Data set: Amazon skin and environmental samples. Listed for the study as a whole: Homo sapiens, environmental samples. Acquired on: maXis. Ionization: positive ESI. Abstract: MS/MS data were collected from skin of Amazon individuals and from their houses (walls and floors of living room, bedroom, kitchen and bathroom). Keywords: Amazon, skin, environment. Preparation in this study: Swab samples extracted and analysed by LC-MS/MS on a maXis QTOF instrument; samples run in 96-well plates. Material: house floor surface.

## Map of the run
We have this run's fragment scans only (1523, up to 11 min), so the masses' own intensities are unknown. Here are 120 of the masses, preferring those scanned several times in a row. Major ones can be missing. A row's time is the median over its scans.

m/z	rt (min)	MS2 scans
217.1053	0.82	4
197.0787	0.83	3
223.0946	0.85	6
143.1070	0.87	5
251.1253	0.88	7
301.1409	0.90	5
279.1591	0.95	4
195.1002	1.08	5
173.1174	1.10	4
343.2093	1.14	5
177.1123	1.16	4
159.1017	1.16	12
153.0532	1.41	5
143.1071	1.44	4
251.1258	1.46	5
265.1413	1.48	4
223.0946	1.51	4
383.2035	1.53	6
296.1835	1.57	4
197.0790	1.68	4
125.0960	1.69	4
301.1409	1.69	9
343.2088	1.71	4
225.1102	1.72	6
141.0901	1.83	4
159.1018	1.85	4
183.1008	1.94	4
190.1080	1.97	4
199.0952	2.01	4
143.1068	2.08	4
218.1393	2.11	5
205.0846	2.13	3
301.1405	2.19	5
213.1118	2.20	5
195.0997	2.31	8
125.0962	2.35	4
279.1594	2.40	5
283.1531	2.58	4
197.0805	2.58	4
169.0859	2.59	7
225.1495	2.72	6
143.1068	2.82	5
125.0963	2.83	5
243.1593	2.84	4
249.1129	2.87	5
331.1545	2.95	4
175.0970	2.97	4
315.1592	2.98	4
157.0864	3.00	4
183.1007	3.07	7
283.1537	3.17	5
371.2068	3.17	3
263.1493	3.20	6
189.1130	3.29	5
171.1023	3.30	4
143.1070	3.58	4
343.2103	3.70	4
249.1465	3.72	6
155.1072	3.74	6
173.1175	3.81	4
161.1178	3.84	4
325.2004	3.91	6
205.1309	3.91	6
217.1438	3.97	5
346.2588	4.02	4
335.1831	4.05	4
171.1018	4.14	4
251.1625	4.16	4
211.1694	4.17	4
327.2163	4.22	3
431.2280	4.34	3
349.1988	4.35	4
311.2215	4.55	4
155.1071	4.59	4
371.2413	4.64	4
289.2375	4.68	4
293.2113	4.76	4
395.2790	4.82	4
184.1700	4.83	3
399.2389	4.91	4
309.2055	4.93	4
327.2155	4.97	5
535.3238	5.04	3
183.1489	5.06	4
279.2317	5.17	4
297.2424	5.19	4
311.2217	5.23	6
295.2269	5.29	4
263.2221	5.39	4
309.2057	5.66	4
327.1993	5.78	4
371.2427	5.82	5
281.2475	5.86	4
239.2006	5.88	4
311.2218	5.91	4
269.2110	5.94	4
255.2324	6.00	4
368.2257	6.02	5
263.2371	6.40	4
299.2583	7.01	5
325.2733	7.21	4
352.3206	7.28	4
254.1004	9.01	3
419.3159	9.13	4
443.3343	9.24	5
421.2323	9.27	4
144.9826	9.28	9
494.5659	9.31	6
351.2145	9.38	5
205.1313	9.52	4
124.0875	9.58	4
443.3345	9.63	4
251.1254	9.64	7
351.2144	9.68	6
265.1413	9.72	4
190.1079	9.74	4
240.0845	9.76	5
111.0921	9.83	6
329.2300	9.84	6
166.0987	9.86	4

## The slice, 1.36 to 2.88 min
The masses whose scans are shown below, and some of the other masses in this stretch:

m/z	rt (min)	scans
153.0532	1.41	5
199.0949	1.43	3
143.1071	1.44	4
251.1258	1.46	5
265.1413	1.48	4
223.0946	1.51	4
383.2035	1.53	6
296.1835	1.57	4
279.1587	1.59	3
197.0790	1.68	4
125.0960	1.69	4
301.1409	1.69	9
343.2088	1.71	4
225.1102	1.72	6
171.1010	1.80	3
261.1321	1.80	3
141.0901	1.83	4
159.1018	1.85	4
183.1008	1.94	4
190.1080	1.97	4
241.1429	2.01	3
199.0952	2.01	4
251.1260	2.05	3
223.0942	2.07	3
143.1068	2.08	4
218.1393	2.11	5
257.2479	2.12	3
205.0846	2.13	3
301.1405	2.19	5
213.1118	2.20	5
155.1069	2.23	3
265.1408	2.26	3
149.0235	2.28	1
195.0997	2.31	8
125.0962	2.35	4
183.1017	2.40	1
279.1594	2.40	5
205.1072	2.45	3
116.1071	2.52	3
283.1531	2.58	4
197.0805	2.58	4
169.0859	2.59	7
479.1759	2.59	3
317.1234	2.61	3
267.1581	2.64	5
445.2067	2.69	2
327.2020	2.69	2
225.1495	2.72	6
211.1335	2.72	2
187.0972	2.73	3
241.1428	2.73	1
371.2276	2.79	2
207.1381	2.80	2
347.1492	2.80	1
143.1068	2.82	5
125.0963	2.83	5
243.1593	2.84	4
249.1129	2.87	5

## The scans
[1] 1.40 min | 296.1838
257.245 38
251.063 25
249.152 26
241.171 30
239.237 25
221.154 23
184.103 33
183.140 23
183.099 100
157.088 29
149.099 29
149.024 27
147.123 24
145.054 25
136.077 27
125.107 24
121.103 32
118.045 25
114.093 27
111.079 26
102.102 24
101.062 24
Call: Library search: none. No confident formula. Low-mass fragments fit 125.107 C7H13N2+, 102.102 C4H12N3+.

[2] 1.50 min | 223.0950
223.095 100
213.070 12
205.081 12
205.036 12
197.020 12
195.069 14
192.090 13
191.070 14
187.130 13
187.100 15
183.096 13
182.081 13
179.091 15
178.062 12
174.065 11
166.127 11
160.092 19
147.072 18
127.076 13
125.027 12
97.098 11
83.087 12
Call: Best ion formula, uncertain: C10H16NaO4+. A better scan would help confirm this.

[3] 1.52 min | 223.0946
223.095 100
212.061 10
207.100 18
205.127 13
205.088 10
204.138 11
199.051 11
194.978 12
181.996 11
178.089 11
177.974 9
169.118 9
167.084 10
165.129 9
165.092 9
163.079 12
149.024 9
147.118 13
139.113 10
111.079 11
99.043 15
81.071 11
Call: Best ion formula, uncertain: C10H16NaO4+.

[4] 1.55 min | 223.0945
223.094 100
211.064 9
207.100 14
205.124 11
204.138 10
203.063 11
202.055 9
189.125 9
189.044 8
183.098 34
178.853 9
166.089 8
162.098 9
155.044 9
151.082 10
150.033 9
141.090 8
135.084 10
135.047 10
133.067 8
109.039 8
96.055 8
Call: Best ion formula, uncertain: C10H16NaO4+.

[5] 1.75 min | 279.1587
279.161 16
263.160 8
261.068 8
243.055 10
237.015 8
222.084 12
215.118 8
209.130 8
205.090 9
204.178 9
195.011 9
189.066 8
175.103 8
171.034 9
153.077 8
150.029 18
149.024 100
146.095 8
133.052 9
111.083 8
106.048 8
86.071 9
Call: The ion is C16H23O4+. (p = 0.94). Class: Benzene and substituted derivatives.
Structure candidates for C16H22O4 [M+H]+, most likely first: Dibutyl phthalate, CCCCOC(=O)c1ccccc1C(=O)OCCCC 0.16 | Octyl hydrogen phthalate, CCCCCCCCOC(=O)c1ccccc1C(=O)O 0.03 | Butyl isobutyl phthalate, CCCCOC(=O)c1ccccc1C(=O)OCC(C)C 0.03 | not listed 0.78
Fragment ions: m/z 279.161 C16H23O4+ (precursor) | m/z 149.024 C8H5O3+ (loss of C8H18O)

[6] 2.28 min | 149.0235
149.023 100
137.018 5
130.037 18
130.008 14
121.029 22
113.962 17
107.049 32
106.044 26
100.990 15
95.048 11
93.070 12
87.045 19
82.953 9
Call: Best ion formula, uncertain: C8H5O3+. The call may need more than this one scan.

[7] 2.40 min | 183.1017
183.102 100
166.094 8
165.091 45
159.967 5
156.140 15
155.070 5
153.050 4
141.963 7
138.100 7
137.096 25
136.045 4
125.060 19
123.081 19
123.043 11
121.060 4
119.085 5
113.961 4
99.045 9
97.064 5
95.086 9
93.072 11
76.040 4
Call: The ion is C10H15O3+. (p = 1.00).
Fragment ions: m/z 183.102 C10H15O3+ (precursor) | m/z 165.091 C10H13O2+ (loss of H2O) | m/z 155.070 C8H11O3+ (loss of C2H4) | m/z 137.096 C9H13O+ (loss of CH2O2) | m/z 125.060 C7H9O2+ (loss of C3H6O) | m/z 123.081 C8H11O+ (loss of C2H4O2) | m/z 123.043 C7H7O2+ (loss of C3H8O) | m/z 119.085 C9H11+ (loss of CH2O2 + H2O) | m/z 99.045 C5H7O2+ (loss of C5H8O) | m/z 97.064 C6H9O+ (loss of C4H6O2) | m/z 95.086 C7H11+ (loss of C3H4O3)

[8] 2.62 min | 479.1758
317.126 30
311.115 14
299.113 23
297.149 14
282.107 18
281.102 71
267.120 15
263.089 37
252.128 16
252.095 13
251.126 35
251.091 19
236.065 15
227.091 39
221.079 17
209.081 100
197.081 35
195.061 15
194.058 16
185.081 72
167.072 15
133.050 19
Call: Likely Kelampayoside A, COc1cc(OC2OC(COC3OCC(O)(CO)C3O)C(O)C(O)C2O)cc(OC)c1OC or a close isomer (C20H30O13, [M+H]+). (p = 0.83). Class: Organooxygen compounds.
Structure candidates for C20H30O13 [M+H]+, most likely first: Kelampayoside A, COc1cc(OC2OC(COC3OCC(O)(CO)C3O)C(O)C(O)C2O)cc(OC)c1OC 0.23 | COc1cc(OC2OC(COC3OCC(O)C(O)C3O)C(O)C(O)C2O)cc(OC)c1OC 0.03 | not listed 0.74
Fragment ions: m/z 299.113 C14H19O7+ (loss of C6H12O6) | m/z 297.149 C19H21O3+ | m/z 281.102 C14H17O6+ (loss of C6H14O7) | m/z 251.126 C14H19O4+ | m/z 251.091 C13H15O5+ | m/z 227.091 C11H15O5+ | m/z 209.081 C11H13O4+ | m/z 197.081 C10H13O4+ | m/z 194.058 C10H10O4+• | m/z 185.081 C9H13O4+ | m/z 133.050 C5H9O4+

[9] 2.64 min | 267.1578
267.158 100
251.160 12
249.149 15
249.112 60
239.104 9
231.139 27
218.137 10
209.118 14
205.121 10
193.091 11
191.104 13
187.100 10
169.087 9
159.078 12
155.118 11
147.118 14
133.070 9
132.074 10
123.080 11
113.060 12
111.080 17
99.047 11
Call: Best ion formula, uncertain: C15H23O4+. A better scan would help confirm this.

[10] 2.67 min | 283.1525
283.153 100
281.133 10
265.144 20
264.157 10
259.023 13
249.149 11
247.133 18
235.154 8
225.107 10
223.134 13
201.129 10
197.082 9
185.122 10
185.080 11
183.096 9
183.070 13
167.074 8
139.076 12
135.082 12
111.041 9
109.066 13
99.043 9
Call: Best ion formula, uncertain: C15H23O5+. A better scan would help confirm this.

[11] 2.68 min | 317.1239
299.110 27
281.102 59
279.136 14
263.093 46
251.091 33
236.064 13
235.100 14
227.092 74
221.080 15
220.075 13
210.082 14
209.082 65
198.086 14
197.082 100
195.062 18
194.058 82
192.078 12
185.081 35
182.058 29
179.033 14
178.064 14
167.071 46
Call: The ion is C14H21O8+. Possibly formed in the source. (p = 1.00).
Fragment ions: m/z 281.102 C14H17O6+ (loss of 2 H2O) | m/z 263.093 C14H15O5+ (loss of 3 H2O) | m/z 251.091 C13H15O5+ | m/z 227.092 C11H15O5+ (loss of C3H6O3) | m/z 221.080 C12H13O4+ | m/z 209.082 C11H13O4+ (loss of C3H8O4) | m/z 197.082 C10H13O4+ (loss of C4H8O4) | m/z 194.058 C10H10O4+• | m/z 192.078 C11H12O3+• | m/z 185.081 C9H13O4+ (loss of C5H8O4) | m/z 182.058 C9H10O4+• | m/z 167.071 C9H11O3+ (loss of C5H10O5)

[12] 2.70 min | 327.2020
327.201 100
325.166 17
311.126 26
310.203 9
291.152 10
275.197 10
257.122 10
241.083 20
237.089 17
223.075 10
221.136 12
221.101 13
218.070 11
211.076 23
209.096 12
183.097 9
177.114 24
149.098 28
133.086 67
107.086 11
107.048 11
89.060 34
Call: [M+H]+ of C14H30O8; best candidate, uncertain: heptaethylene glycol, OCCOCCOCCOCCOCCOCCOCCO.

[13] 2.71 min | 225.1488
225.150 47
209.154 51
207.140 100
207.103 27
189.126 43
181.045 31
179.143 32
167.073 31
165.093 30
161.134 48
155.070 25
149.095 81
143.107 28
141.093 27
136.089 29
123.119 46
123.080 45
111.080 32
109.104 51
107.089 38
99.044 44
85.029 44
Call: The ion is C13H21O3+. A better scan would help confirm this.

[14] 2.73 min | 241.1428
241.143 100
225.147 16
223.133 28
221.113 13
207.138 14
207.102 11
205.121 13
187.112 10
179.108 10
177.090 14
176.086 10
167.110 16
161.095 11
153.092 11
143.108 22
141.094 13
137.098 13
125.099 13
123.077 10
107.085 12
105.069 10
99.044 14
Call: Best ion formula, uncertain: C13H21O4+.

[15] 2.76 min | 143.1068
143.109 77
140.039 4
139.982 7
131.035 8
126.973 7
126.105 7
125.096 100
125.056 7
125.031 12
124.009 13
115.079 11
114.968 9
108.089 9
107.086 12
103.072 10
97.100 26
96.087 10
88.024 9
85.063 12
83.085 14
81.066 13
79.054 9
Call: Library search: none. Candidate ion formulas, none certain: C8H15O2+ 0.92. If right, neutral C8H14O2, [M+H]+. Assuming C8H15O2+: assigned ions: 125.096 C8H13O+, 107.086 C8H11+, 97.100 C7H13+, 83.085 C6H11+, 79.054 C6H7+. Precursor loses H2O to 125.096, 2 H2O to 107.086, CH2O2 to 97.100, C2H4O2 to 83.085.

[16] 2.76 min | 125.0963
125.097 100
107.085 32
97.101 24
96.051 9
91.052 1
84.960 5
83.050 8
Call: The ion is C8H13O+. (p = 0.99).
Fragment ions: m/z 125.097 C8H13O+ (precursor) | m/z 107.085 C8H11+ (loss of H2O) | m/z 97.101 C7H13+ (loss of CO) | m/z 83.050 C5H7O+ (loss of C3H6)

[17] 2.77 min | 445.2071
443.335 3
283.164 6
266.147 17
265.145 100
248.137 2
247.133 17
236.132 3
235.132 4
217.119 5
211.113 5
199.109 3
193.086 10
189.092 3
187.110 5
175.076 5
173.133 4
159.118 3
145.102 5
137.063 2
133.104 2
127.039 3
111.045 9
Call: Level 3: C21H32O10 | [M+H]+ | CC(C=CC1(O)C2(C)COC1(C)CC(OC1OC(CO)C(O)C(O)C1O)C2)=CC(=O)O or isomer. Class: Prenol lipids.
Fragment ions: m/z 265.145 C15H21O4+ (loss of C6H12O6) | m/z 247.133 C15H19O3+ (loss of C6H14O7) | m/z 211.113 C15H15O+ | m/z 193.086 C11H13O3+ | m/z 189.092 C12H13O2+ | m/z 175.076 C11H11O2+ | m/z 173.133 C13H17+ | m/z 159.118 C12H15+ | m/z 111.045 C6H7O2+

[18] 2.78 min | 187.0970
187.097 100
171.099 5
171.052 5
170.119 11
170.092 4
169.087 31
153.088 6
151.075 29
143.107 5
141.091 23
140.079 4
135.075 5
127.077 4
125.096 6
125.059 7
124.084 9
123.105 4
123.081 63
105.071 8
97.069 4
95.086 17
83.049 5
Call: Likely formula C9H14O4 ([M+H]+, ion C9H15O4+). (p = 0.90).
Fragment ions: m/z 187.097 C9H15O4+ (precursor) | m/z 151.075 C9H11O2+ (loss of 2 H2O) | m/z 143.107 C8H15O2+ (loss of CO2) | m/z 141.091 C8H13O2+ (loss of CH2O2) | m/z 125.096 C8H13O+ (loss of CH2O3) | m/z 125.059 C7H9O2+ (loss of C2H6O2) | m/z 123.081 C8H11O+ (loss of CH2O2 + H2O) | m/z 105.071 C8H9+ | m/z 95.086 C7H11+ (loss of C2H4O4) | m/z 83.049 C5H7O+ (loss of C4H8O3)

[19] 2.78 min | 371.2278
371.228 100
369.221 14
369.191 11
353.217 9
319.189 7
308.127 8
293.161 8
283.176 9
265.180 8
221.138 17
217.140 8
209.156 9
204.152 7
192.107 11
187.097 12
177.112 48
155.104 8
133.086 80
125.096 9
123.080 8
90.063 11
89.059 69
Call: The ion is C16H35O9+. (p = 0.98).
Fragment ions: m/z 371.228 C16H35O9+ (precursor) | m/z 353.217 C16H33O8+ (loss of H2O) | m/z 283.176 C12H27O7+ (loss of C4H8O2) | m/z 221.138 C10H21O5+ (loss of C6H14O4) | m/z 187.097 C9H15O4+ | m/z 177.112 C8H17O4+ (loss of C8H18O5) | m/z 133.086 C6H13O3+ | m/z 125.096 C8H13O+ | m/z 123.080 C8H11O+ | m/z 89.059 C4H9O2+

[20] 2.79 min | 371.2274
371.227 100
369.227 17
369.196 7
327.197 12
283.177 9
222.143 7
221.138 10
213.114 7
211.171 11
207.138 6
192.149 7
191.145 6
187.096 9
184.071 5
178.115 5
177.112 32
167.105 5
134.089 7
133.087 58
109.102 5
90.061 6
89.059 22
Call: The ion is C16H35O9+. (p = 0.97).
Fragment ions: m/z 371.227 C16H35O9+ (precursor) | m/z 283.177 C12H27O7+ (loss of C4H8O2) | m/z 221.138 C10H21O5+ (loss of C6H14O4) | m/z 211.171 C13H23O2+ | m/z 207.138 C13H19O2+ | m/z 187.096 C9H15O4+ | m/z 177.112 C8H17O4+ (loss of C8H18O5) | m/z 133.087 C6H13O3+ | m/z 109.102 C8H13+ | m/z 89.059 C4H9O2+

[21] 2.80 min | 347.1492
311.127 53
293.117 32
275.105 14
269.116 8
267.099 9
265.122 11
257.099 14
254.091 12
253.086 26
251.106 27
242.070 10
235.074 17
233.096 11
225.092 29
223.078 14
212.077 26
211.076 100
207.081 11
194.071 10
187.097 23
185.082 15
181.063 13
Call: Best ion formula, uncertain: C19H23O6+. This ion alone may not settle the call. (p = 0.70).
Fragment ions: m/z 311.127 C19H19O4+ (loss of 2 H2O) | m/z 293.117 C19H17O3+ (loss of 3 H2O) | m/z 275.105 C19H15O2+ | m/z 269.116 C17H17O3+ (loss of C2H6O3) | m/z 265.122 C18H17O2+ | m/z 253.086 C16H13O3+ | m/z 251.106 C17H15O2+ | m/z 235.074 C16H11O2+ | m/z 233.096 C17H13O+ | m/z 225.092 C15H13O2+ (loss of C4H10O4) | m/z 211.076 C14H11O2+ (loss of C5H12O4) | m/z 187.097 C9H15O4+ (loss of C10H8O2) | m/z 185.082 C9H13O4+ (loss of C10H10O2)

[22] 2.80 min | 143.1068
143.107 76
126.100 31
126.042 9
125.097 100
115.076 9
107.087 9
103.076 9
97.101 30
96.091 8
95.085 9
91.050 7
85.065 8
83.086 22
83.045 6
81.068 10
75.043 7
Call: Likely formula C8H14O2 ([M+H]+, ion C8H15O2+). (p = 0.94). Class: Lactones.
Structure candidates for C8H14O2 [M+H]+, most likely first: CCCC1CCCC(=O)O1 0.20 | gamma-Octanolactone, CCCCC1CCC(=O)O1 0.12 | not listed 0.68
Fragment ions: m/z 143.107 C8H15O2+ (precursor) | m/z 125.097 C8H13O+ (loss of H2O) | m/z 103.076 C5H11O2+ (loss of C3H4) | m/z 97.101 C7H13+ (loss of CH2O2) | m/z 95.085 C7H11+ (loss of CH4O2) | m/z 85.065 C5H9O+ (loss of C3H6O) | m/z 83.086 C6H11+ (loss of C2H4O2)

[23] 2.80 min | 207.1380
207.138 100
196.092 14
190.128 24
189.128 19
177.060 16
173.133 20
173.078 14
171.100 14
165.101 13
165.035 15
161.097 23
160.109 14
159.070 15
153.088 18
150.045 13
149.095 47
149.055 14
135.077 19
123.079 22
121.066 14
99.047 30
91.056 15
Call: Likely formula C13H18O2 ([M+H]+, ion C13H19O2+). Some main peaks are unassigned, so the spectrum may be mixed.

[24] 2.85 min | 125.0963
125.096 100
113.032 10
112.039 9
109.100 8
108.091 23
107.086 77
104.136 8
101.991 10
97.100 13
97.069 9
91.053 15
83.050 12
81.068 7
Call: Appears at about the same time as scan 22, and the two masses fit one molecule, C8H14O2, as [M+H]+ there and [M+H-H2O]+ here. That would make the ion C8H13O+.

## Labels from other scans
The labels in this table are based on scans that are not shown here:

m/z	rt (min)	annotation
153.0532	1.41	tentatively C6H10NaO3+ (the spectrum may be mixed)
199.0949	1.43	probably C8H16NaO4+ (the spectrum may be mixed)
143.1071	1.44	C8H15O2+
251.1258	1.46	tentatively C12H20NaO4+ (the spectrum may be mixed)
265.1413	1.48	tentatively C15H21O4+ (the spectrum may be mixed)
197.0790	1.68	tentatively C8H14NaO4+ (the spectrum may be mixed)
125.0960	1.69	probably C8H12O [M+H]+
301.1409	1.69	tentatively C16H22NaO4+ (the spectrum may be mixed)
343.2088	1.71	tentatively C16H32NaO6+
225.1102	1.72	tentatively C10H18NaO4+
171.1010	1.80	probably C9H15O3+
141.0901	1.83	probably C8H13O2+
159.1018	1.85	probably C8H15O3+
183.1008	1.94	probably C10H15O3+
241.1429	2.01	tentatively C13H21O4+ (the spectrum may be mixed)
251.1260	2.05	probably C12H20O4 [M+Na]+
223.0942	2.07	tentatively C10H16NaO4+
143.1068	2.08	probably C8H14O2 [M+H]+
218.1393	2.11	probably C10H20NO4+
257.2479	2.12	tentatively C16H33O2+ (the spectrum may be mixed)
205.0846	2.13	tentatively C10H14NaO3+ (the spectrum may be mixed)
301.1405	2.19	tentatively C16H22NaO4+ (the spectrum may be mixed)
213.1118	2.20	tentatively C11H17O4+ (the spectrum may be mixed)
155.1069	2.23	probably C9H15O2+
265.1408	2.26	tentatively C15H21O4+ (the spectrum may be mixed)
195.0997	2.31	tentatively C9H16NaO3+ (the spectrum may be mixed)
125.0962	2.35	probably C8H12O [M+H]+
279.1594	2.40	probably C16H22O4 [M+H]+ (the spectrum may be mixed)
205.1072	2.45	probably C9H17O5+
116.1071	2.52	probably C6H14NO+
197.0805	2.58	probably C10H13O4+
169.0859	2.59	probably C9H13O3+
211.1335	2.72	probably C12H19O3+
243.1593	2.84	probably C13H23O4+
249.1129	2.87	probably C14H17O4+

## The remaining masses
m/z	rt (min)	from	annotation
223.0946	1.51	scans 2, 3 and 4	tentatively C10H16NaO4+
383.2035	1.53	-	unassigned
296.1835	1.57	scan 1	unassigned
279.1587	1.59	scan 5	C16H23O4+
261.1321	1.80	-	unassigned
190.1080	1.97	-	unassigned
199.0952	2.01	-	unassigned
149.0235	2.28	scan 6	tentatively C8H5O3+
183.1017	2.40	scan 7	C10H15O3+
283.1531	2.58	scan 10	tentatively C15H23O5+
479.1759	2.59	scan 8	likely Kelampayoside A or an isomer, C20H30O13 [M+H]+
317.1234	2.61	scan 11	C14H21O8+
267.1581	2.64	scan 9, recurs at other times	tentatively C15H23O4+ (perhaps background, or a peak's tail)
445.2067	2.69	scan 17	tentatively CC(C=CC1(O)C2(C)COC1(C)CC(OC1OC(CO)C(O)C(O)C1O)C2)=CC(=O)O or an isomer, C21H32O10 [M+H]+
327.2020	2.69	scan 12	tentatively heptaethylene glycol, C14H30O8 [M+H]+, usually a lab contaminant
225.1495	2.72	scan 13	probably C13H21O3+
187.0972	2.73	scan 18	probably C9H14O4 [M+H]+
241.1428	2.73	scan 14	tentatively C13H21O4+
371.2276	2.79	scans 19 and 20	C16H35O9+, in a PEG-type series, so probably a contaminant
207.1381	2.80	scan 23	probably C13H18O2 [M+H]+ (the spectrum may be mixed)
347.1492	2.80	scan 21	tentatively C19H23O6+
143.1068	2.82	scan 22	probably C8H14O2 [M+H]+
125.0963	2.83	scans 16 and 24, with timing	probably [M+H-H2O]+ of the molecule that gives 143.1068 (C8H14O2)

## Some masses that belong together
- At 2.82 min, 2 masses probably come from one molecule, C8H14O2: 143.1068 [M+H]+ and 125.0963 [M+H-H2O]+.